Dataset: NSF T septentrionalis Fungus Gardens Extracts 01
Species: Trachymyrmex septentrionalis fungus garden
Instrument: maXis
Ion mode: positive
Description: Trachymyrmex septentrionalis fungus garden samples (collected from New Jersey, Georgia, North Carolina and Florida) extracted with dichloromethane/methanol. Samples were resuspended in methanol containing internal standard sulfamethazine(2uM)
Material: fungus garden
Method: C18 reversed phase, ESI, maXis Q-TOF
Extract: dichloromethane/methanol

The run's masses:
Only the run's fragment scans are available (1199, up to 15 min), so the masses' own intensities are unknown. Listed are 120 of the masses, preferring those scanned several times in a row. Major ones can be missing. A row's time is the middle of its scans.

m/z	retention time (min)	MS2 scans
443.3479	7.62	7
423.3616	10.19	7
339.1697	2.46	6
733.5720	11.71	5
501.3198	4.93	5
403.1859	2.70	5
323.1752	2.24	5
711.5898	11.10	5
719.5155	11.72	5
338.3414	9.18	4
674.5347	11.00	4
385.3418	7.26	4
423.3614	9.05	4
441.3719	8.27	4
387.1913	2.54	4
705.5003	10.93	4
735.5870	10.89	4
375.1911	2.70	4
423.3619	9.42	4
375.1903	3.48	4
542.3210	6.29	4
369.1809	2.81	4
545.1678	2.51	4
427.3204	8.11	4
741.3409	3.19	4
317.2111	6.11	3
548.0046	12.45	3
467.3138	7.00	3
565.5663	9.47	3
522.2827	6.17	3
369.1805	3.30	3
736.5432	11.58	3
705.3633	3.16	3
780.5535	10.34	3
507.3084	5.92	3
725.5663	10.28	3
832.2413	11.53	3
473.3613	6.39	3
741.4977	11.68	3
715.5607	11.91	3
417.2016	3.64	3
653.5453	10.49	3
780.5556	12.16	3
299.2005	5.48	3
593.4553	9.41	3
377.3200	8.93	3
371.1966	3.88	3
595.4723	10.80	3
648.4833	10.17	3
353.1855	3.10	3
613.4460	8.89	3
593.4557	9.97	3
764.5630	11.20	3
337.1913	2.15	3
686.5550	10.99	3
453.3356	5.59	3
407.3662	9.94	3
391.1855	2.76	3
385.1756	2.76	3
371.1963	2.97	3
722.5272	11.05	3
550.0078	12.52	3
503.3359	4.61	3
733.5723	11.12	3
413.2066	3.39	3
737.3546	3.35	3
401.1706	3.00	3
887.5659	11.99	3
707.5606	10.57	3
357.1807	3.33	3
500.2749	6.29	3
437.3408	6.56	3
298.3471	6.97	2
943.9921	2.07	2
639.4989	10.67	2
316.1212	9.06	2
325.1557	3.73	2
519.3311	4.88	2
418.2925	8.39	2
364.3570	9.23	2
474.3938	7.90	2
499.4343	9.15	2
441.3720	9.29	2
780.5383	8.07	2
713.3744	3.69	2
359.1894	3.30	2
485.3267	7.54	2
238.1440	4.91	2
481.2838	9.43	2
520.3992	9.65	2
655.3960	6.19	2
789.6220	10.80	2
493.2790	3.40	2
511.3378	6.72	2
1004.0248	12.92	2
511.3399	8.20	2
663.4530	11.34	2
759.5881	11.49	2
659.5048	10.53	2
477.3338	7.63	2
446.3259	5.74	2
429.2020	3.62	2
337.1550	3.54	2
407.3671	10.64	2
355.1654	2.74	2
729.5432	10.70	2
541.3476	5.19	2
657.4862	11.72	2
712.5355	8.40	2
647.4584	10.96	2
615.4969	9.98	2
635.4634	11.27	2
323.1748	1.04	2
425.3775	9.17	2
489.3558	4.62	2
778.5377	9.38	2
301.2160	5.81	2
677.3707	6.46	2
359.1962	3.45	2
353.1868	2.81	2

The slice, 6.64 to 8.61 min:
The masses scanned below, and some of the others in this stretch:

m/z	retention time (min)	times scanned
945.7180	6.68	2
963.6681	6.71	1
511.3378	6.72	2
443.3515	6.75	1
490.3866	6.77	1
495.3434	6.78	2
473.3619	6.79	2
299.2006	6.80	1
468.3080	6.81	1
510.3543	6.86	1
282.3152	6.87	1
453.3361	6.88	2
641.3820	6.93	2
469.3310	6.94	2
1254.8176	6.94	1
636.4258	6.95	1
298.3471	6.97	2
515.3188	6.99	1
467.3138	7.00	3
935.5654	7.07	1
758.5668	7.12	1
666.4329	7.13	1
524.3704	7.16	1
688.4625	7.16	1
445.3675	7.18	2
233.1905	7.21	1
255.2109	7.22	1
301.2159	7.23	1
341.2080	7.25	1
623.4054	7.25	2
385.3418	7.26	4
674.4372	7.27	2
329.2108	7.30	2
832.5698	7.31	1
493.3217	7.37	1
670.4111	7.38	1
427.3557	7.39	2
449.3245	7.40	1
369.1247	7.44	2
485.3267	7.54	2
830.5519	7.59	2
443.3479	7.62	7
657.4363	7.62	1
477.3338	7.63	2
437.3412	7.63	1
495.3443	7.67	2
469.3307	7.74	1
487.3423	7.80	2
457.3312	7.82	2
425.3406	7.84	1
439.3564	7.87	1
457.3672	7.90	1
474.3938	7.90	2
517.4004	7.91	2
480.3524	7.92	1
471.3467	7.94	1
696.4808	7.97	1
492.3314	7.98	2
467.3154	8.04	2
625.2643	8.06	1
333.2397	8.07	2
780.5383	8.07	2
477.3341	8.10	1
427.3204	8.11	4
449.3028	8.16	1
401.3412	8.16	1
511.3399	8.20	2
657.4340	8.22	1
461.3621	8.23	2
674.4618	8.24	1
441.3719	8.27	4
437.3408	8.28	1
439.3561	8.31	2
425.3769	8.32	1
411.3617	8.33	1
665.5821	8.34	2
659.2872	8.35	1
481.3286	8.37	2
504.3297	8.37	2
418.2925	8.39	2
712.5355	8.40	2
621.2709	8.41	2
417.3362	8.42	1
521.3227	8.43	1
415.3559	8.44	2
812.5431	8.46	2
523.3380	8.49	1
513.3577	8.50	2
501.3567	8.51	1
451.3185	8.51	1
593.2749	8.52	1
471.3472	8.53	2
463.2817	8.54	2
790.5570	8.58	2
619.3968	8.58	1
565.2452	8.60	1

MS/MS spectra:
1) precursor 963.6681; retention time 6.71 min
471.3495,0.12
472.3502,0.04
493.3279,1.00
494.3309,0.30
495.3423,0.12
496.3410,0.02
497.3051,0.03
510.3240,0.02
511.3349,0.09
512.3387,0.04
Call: Ion formula C60H92NaO8+; adduct and structure open.
Peak assignments: 495.3423: C30H48NaO4+ | 493.3279: C30H46NaO4+

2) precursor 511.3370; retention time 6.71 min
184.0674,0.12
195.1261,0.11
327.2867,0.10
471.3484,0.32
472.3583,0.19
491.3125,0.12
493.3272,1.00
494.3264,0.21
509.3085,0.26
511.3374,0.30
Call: Ion formula probably C30H48NaO5+. This scan alone may not settle the call.
Peak assignments: 511.3374: precursor | 493.3272: C30H46NaO4+ (H2O lost) | 471.3484: C30H47O4+ (HNaO lost)

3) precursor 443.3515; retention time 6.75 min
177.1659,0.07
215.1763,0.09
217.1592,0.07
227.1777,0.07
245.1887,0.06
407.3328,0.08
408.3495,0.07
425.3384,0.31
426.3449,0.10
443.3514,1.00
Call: Ion formula C29H47O3+; adduct and structure open.

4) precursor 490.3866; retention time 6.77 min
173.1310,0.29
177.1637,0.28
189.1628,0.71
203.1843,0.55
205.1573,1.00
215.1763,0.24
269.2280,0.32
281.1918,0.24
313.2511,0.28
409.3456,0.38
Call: Ion formula probably C30H52NO4+. This scan alone may not settle the call.

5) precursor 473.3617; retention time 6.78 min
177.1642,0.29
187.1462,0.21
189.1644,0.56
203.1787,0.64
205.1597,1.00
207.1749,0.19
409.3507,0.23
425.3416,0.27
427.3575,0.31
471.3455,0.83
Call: Ion formula C30H49O4+; adduct and structure open.

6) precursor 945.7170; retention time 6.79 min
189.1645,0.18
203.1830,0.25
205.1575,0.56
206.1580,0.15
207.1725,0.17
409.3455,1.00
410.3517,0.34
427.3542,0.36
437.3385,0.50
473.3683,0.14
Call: Ion formula C60H97O8+; adduct and structure open. Another ion of the same compound would help confirm this.

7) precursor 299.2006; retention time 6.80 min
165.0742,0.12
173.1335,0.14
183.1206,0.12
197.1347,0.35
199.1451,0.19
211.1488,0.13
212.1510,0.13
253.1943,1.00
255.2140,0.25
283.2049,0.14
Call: Ion formula C20H27O2+; adduct and structure open.

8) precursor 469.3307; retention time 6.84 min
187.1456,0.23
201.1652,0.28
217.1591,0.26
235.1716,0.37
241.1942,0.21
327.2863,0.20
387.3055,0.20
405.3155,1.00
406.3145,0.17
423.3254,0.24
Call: Ion formula C30H45O4+; adduct and structure open.

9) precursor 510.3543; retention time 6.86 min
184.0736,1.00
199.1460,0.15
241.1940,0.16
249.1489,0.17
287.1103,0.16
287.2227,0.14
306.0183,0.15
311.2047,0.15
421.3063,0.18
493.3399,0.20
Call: C25H53NO7P+; most likely C25H52NO7P as [M+H]+. No structure assigned.

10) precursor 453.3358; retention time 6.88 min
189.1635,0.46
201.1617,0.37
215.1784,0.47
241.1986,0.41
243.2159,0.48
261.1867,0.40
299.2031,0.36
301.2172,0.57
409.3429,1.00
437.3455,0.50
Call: Ion formula probably C30H45O3+.

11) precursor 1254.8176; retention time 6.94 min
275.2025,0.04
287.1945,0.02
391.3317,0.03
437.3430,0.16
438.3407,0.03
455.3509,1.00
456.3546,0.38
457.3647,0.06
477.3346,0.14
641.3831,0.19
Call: Ion formula probably C78H112NO12+. Another ion of the same compound would help confirm this.
Peak assignments: 477.3346: C32H45O3+ | 455.3509: C30H47O3+ | 437.3430: C30H45O2+

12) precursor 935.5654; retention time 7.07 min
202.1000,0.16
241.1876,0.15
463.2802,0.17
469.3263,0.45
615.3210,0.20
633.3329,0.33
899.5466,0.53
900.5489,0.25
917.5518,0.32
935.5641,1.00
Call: Precursor loses H2O to 917.5518, 2 H2O to 899.5466.

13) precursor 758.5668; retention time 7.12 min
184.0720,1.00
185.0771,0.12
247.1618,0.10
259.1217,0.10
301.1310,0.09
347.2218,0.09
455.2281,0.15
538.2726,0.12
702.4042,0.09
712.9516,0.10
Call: phosphatidylcholine; PC 34:2; C42H80NO8P; [M+H]+.
Peak assignments: 347.2218: C21H31O4+

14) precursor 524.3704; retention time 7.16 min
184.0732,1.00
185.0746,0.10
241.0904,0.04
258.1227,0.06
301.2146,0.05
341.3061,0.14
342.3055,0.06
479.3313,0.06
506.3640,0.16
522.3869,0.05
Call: Ion formula C26H55NO7P+; adduct and structure open.
Peak assignments: 341.3061: C21H41O3+ | 184.0732: C5H15NO4P+

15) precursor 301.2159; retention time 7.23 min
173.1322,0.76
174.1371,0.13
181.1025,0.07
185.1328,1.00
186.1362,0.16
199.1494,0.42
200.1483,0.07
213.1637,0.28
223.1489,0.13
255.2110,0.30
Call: C20H29O2+; most likely C20H28O2 as [M+H]+. No structure assigned.
Candidates for C20H28O2 [M+H]+, with the chance of each: 0.12 dehydroabietic acid, CC(C)c1ccc2c(c1)CCC1C(C)(C(=O)O)CCCC21C | 0.04 CC(C)c1ccc2c(c1)CC(O)C1C(C)(C=O)CCCC21C | 0.04 CC(C)c1ccc2c(c1)CCC1C2(C)CCC(O)C1(C)C=O | 0.80 other
Peak assignments: 255.2110: C19H27+ (CH2O2 lost) | 223.1489: C17H19+ | 213.1637: C16H21+ (C4H8O2 lost) | 185.1328: C14H17+ | 173.1322: C13H17+

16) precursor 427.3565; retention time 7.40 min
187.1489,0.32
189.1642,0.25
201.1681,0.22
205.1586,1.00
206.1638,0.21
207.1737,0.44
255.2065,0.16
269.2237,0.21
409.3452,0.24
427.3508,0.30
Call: Ion formula C29H47O2+; adduct and structure open.
Candidates for C29H48O3 [M+H-H2O]+, with the chance of each: 0.29 Messagenin, CC(=O)C1CCC2(CO)CCC3(C)C(CCC4C5(C)CCC(O)C(C)(C)C5CCC43C)C12 | 0.15 CC1CCC2CCC3(C)C(=CCC4C5(C)CC(O)C(O)C(C)(C)C5CCC43C)C2C1(C)O | 0.56 other
Peak assignments: 409.3452: C29H45O+ (H2O lost) | 207.1737: C14H23O+ | 205.1586: C14H21O+ | 189.1642: C14H21+ | 187.1489: C14H19+

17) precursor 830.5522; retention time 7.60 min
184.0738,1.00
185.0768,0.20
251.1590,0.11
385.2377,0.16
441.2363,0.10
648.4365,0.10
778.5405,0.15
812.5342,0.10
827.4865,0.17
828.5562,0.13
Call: Ion formula C44H81NO11P+; adduct and structure open.
Peak assignments: 441.2363: C22H35NO8+• | 385.2377: C24H33O4+ | 184.0738: C5H15NO4P+

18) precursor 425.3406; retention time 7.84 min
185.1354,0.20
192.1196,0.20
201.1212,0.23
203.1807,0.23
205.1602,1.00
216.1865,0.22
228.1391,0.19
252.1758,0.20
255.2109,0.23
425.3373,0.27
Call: Ion formula probably C29H45O2+. Much of the strong signal is not assigned to this ion.

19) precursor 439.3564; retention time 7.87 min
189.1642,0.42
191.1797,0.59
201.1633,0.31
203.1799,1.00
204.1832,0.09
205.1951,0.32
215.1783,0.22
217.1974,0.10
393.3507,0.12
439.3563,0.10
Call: Ion formula C30H47O2+; adduct and structure open.
Peak assignments: 439.3563: precursor | 393.3507: C29H45+ (CH2O2 lost) | 215.1783: C16H23+ | 205.1951: C15H25+ | 203.1799: C15H23+ | 201.1633: C15H21+ | 191.1797: C14H23+ | 189.1642: C14H21+

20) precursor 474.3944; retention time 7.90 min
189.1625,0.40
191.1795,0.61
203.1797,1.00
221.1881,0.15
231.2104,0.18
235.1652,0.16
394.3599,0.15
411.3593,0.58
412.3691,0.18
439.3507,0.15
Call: Tentatively Ursolic acid, CC1CCC2(C(=O)O)CCC3(C)C(=CCC4C5(C)CCC(O)C(C)(C)C5CCC43C)C2C1C or a related isomer (C30H48O3, [M+NH4]+).

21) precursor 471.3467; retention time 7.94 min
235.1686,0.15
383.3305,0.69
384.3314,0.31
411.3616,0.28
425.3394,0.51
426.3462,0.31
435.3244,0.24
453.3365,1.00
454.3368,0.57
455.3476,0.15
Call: Ion formula C30H47O4+; adduct and structure open.
Candidates for C30H46O4 [M+H]+, with the chance of each: 0.24 enoxolone, CC1(C(=O)O)CCC2(C)CCC3(C)C(=CC(=O)C4C5(C)CCC(O)C(C)(C)C5CCC43C)C2C1 | 0.06 Gypsogenin, CC1(C)CCC2(C(=O)O)CCC3(C)C(=CCC4C5(C)CCC(O)C(C)(C=O)C5CCC43C)C2C1 | 0.06 CC1CCC2(C(=O)O)CCC3(C)C(=CCC4C5(C)CCC(=O)OC(C)(C)C5CCC43C)C2C1C | 0.05 Dillenic acid B, CC1(C(=O)O)CCC2(C)CCC3(C)C(=CCC4C5(C)CC(=O)C(O)C(C)(C)C5CCC43C)C2C1 | 0.59 other
Peak assignments: 453.3365: C30H45O3+ (H2O lost) | 435.3244: C30H43O2+ (2 H2O lost) | 425.3394: C29H45O2+ (CH2O2 lost) | 383.3305: C27H43O+ (C3H4O3 lost) | 235.1686: C15H23O2+

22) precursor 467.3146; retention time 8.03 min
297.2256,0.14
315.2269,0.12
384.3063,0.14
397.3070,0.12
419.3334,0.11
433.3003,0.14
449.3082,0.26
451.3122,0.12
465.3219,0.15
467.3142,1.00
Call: Ion formula probably C30H43O4+.

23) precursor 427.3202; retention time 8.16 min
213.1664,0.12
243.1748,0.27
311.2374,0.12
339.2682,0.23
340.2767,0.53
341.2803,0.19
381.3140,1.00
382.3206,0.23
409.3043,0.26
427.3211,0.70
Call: Ion formula C28H43O3+; adduct and structure open.
Peak assignments: 427.3211: precursor | 381.3140: C27H41O+ (CH2O2 lost) | 340.2767: C24H36O+• | 339.2682: C24H35O+ (C4H8O2 lost) | 311.2374: C22H31O+ | 243.1748: C17H23O+

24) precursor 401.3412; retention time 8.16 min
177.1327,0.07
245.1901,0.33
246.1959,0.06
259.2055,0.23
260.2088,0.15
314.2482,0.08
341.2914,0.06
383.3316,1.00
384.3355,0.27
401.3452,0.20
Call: C27H45O2+; most likely C27H44O2 as [M+H]+. No structure assigned.
Peak assignments: 401.3452: precursor | 383.3316: C27H43O+ (H2O lost) | 259.2055: C18H27O+ | 245.1901: C17H25O+

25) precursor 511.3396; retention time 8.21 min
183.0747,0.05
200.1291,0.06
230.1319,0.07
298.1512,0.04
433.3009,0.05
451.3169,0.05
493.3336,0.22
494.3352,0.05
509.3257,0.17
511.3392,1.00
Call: Ion formula probably C30H48NaO5+.

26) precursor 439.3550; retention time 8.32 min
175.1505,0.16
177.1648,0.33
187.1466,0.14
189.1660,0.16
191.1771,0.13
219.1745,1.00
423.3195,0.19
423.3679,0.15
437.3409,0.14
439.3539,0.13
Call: Ion formula probably C30H47O2+. This scan alone may not settle the call.

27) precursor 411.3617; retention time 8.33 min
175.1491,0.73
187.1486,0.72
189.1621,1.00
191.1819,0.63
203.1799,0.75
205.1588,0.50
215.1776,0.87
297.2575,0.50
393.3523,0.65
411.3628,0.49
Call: Ion formula probably C29H47O+.

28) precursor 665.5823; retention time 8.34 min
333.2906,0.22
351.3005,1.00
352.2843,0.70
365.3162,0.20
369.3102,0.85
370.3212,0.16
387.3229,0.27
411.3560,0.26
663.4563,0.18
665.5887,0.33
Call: C40H77N2O5+; most likely C40H76N2O5 as [M+H]+. No structure assigned.
Candidates for C40H76N2O5 [M+H]+, with the chance of each: 0.21 CCCCCCCCCCCCCC(CC(=O)NC(CCCN)C(=O)O)OC(=O)CCCCCCCCCC1CC1CCCCCC | 0.18 CCCCCCCCCC=CCCCCCCCC(=O)OC(CCCCCCCC)CCCCCCC(=O)NC(CCCN)C(=O)O | 0.61 other
Peak assignments: 665.5887: precursor | 411.3560: C24H47N2O3+ | 387.3229: C21H43N2O4+ | 369.3102: C21H41N2O3+ | 365.3162: C22H41N2O2+ | 352.2843: C21H38NO3+ | 351.3005: C21H39N2O2+ | 333.2906: C21H37N2O+

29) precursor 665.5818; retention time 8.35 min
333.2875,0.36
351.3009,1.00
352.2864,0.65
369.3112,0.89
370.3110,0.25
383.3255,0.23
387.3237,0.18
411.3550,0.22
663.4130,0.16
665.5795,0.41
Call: C40H77N2O5+; most likely C40H76N2O5 as [M+H]+. No structure assigned. Likely class: Carboxylic acids and derivatives.
Candidates for C40H76N2O5 [M+H]+, with the chance of each: 0.21 CCCCCCCCCCCCCC(CC(=O)NC(CCCN)C(=O)O)OC(=O)CCCCCCCCCC1CC1CCCCCC | 0.18 CCCCCCCCCC=CCCCCCCCC(=O)OC(CCCCCCCC)CCCCCCC(=O)NC(CCCN)C(=O)O | 0.61 other
Peak assignments: 665.5795: precursor | 383.3255: C22H43N2O3+ | 369.3112: C21H41N2O3+ | 352.2864: C24H36N2+• | 351.3009: C21H39N2O2+

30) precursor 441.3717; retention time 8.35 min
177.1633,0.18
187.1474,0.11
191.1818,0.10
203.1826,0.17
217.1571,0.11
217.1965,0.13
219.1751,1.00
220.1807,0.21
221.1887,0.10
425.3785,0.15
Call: Ion formula C30H49O2+; adduct and structure open.
Peak assignments: 219.1751: C15H23O+ | 187.1474: C14H19+ | 177.1633: C13H21+

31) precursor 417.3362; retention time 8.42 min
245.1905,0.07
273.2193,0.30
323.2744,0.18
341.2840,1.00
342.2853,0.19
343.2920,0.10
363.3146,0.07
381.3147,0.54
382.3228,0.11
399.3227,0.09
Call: C27H45O3+; most likely C27H44O3 as [M+H]+. No structure assigned.
Candidates for C27H44O3 [M+H]+, with the chance of each: 0.23 Calcitriol, C=C1C(=CC=C2CCCC3(C)C2CCC3C(C)CCCC(C)(C)O)CC(O)CC1O | 0.09 Secalciferol, C=C1CCC(O)CC1=CC=C1CCCC2(C)C1CCC2C(C)CCC(O)C(C)(C)O | 0.06 Tacalcitol, C=C1C(=CC=C2CCCC3(C)C2CCC3C(C)CCC(O)C(C)C)CC(O)CC1O | 0.62 other
Peak assignments: 382.3228: C27H42O+• | 381.3147: C27H41O+ (2 H2O lost) | 341.2840: C24H37O+ (C3H8O2 lost) | 323.2744: C24H35+ | 245.1905: C17H25O+

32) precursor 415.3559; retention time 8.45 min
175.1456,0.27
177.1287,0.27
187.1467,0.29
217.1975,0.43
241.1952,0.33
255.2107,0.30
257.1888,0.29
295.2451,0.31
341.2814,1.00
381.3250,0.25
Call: Ion formula probably C28H47O2+. Much of the strong signal is not assigned to this ion.

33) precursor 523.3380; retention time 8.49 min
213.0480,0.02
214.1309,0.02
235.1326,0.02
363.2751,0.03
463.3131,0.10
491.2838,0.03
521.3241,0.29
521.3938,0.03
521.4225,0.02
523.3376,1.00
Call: Ion formula probably C31H48NaO5+.

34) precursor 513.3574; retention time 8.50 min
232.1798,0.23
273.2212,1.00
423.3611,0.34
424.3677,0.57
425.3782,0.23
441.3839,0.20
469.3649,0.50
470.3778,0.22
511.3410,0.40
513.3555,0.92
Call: Ion formula probably C32H49O5+.

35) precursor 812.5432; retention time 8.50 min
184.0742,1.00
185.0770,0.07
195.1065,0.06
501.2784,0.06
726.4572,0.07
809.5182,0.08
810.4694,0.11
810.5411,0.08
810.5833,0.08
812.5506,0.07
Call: Ion formula probably C44H79NO10P+. This scan alone may not settle the call.

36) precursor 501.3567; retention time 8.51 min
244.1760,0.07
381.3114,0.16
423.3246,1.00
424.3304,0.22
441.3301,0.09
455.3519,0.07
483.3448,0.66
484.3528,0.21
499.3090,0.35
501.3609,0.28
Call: Ion formula C31H49O5+; adduct and structure open.
Peak assignments: 501.3609: precursor | 484.3528: C31H48O4+• | 483.3448: C31H47O4+ (H2O lost) | 455.3519: C30H47O3+ (CH2O2 lost) | 423.3246: C29H43O2+ (C2H6O3 lost)

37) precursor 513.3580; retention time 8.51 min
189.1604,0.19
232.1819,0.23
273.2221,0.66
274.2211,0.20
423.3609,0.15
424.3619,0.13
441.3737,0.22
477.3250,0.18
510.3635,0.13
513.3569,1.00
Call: Ion formula probably C32H49O5+.

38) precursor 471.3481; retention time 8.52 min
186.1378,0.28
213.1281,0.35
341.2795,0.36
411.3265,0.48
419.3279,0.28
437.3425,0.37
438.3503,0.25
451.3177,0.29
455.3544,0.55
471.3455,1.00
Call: Ion formula C30H47O4+; adduct and structure open. This scan alone may not settle the call.

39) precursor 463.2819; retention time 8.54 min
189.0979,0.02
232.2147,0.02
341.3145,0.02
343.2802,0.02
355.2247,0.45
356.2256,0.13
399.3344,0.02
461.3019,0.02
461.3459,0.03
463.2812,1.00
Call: Ion formula probably C28H40NaO4+.
Candidates for C28H40O4 [M+Na]+, with the chance of each: 0.20 Jiangxienone, CC(C)C(C)C=CC(C)C1CCC2C(=CC(=O)OC3(C)CCC=CC3=O)C(=O)CCC21C | 0.80 other
Peak assignments: 463.2812: precursor | 355.2247: C21H32NaO3+

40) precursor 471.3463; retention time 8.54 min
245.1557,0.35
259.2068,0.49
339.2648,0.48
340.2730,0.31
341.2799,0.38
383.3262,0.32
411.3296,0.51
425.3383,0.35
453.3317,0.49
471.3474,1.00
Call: Ion formula C30H47O4+; adduct and structure open.

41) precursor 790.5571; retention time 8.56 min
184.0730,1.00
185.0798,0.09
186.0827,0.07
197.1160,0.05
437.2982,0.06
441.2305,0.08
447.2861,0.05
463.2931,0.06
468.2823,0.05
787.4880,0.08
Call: Ion formula probably C42H81NO10P+. Likely class: Glycerophospholipids.
Peak assignments: 447.2861: C23H44O6P+ | 185.0798: C9H13O4+ | 184.0730: C5H15NO4P+

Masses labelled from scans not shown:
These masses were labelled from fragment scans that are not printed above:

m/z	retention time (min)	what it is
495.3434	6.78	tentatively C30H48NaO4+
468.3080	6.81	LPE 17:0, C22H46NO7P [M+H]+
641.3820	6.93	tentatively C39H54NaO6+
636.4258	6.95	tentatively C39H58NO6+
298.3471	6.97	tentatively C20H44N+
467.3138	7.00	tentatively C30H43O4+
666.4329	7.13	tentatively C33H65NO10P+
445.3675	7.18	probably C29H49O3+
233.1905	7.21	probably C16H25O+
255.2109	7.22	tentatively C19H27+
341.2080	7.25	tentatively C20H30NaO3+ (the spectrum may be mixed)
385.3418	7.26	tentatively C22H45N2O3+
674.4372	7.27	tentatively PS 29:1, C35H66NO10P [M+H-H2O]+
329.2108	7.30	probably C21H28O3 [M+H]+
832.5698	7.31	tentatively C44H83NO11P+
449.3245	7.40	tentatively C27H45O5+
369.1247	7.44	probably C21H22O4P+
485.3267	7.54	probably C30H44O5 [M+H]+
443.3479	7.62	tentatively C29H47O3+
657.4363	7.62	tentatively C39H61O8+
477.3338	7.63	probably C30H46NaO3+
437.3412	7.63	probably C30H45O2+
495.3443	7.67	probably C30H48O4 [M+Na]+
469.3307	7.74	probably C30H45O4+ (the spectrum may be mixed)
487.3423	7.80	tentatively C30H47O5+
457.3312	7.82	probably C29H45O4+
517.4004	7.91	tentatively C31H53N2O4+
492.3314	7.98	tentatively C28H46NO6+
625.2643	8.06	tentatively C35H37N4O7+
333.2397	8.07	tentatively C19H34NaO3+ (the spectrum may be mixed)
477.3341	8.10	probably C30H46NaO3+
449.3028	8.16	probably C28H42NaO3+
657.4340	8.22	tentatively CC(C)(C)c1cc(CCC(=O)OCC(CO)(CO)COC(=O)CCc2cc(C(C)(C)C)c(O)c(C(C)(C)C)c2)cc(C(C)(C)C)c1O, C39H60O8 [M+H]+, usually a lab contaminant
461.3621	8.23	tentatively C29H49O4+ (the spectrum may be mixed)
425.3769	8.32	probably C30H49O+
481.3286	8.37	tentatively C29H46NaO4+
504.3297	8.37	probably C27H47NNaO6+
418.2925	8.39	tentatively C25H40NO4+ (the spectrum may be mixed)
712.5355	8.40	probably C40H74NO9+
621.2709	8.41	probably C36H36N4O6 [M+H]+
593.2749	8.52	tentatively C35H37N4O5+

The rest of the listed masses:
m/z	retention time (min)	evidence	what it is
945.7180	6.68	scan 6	probably C60H97O8+
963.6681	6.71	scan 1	C60H92NaO8+
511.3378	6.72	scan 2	tentatively C30H48NaO5+
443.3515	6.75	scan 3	probably C29H47O3+
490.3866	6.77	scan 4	tentatively C30H52NO4+
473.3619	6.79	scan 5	probably C30H49O4+
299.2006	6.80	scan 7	probably C20H27O2+
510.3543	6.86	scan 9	probably C25H52NO7P [M+H]+
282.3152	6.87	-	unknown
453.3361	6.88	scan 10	tentatively C30H45O3+
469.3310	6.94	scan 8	probably C30H45O4+
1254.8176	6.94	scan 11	tentatively C78H112NO12+
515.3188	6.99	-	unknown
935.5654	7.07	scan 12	unknown
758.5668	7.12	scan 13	PC 34:2, C42H80NO8P [M+H]+
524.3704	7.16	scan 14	C26H55NO7P+
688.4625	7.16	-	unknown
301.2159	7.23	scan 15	probably C20H28O2 [M+H]+
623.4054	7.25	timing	probably [2M+Na]+ of the molecule that gives 301.2159 (C20H28O2)
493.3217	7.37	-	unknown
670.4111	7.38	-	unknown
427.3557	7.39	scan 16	C29H47O2+
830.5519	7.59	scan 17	C44H81NO11P+
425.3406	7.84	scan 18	tentatively C29H45O2+ (the spectrum may be mixed)
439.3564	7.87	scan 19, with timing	probably [M+H-H2O]+ of the molecule that gives 474.3938 (tentatively Ursolic acid or an isomer)
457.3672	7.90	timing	probably [M+H]+ of the molecule that gives 474.3938 (tentatively Ursolic acid or an isomer)
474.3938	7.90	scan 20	tentatively Ursolic acid or an isomer, C30H48O3 [M+NH4]+
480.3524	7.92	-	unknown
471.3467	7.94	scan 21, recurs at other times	C30H47O4+ (perhaps background, or a peak's tail)
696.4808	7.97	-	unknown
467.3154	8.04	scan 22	tentatively C30H43O4+
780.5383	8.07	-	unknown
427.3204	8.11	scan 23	C28H43O3+
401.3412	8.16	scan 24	probably C27H44O2 [M+H]+
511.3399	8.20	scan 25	tentatively C30H48NaO5+
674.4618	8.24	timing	probably [M+NH4]+ of the molecule that gives 657.4340 (C39H60O8), usually a lab contaminant
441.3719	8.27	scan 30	C30H49O2+
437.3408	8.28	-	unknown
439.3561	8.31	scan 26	tentatively C30H47O2+
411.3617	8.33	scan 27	tentatively C29H47O+
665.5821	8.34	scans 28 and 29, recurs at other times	probably C40H76N2O5 [M+H]+ (perhaps background, or a peak's tail)
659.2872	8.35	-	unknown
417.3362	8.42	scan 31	probably C27H44O3 [M+H]+
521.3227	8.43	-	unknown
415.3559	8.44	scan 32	tentatively C28H47O2+ (the spectrum may be mixed)
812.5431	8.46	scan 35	tentatively C44H79NO10P+
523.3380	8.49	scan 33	tentatively C31H48NaO5+
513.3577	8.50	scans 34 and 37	tentatively C32H49O5+
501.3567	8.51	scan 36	C31H49O5+
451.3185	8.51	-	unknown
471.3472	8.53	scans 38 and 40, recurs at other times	probably C30H47O4+ (perhaps background, or a peak's tail)
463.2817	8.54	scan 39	tentatively C28H40NaO4+
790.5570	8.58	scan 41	tentatively C42H81NO10P+
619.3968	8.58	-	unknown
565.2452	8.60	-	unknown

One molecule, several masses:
- At 7.23 min, 2 masses probably come from one molecule, C20H28O2: 301.2159 [M+H]+ and 623.4054 [2M+Na]+.
- At 7.90 min, 3 masses probably come from one molecule, tentatively Ursolic acid or an isomer (C30H48O3): 474.3938 [M+NH4]+, 457.3672 [M+H]+ and 439.3564 [M+H-H2O]+.
- At 8.22 min, 2 masses probably come from one molecule, tentatively CC(C)(C)c1cc(CCC(=O)OCC(CO)(CO)COC(=O)CCc2cc(C(C)(C)C)c(O)c(C(C)(C)C)c2)cc(C(C)(C)C)c1O (C39H60O8), usually a lab contaminant: 657.4340 [M+H]+ and 674.4618 [M+NH4]+.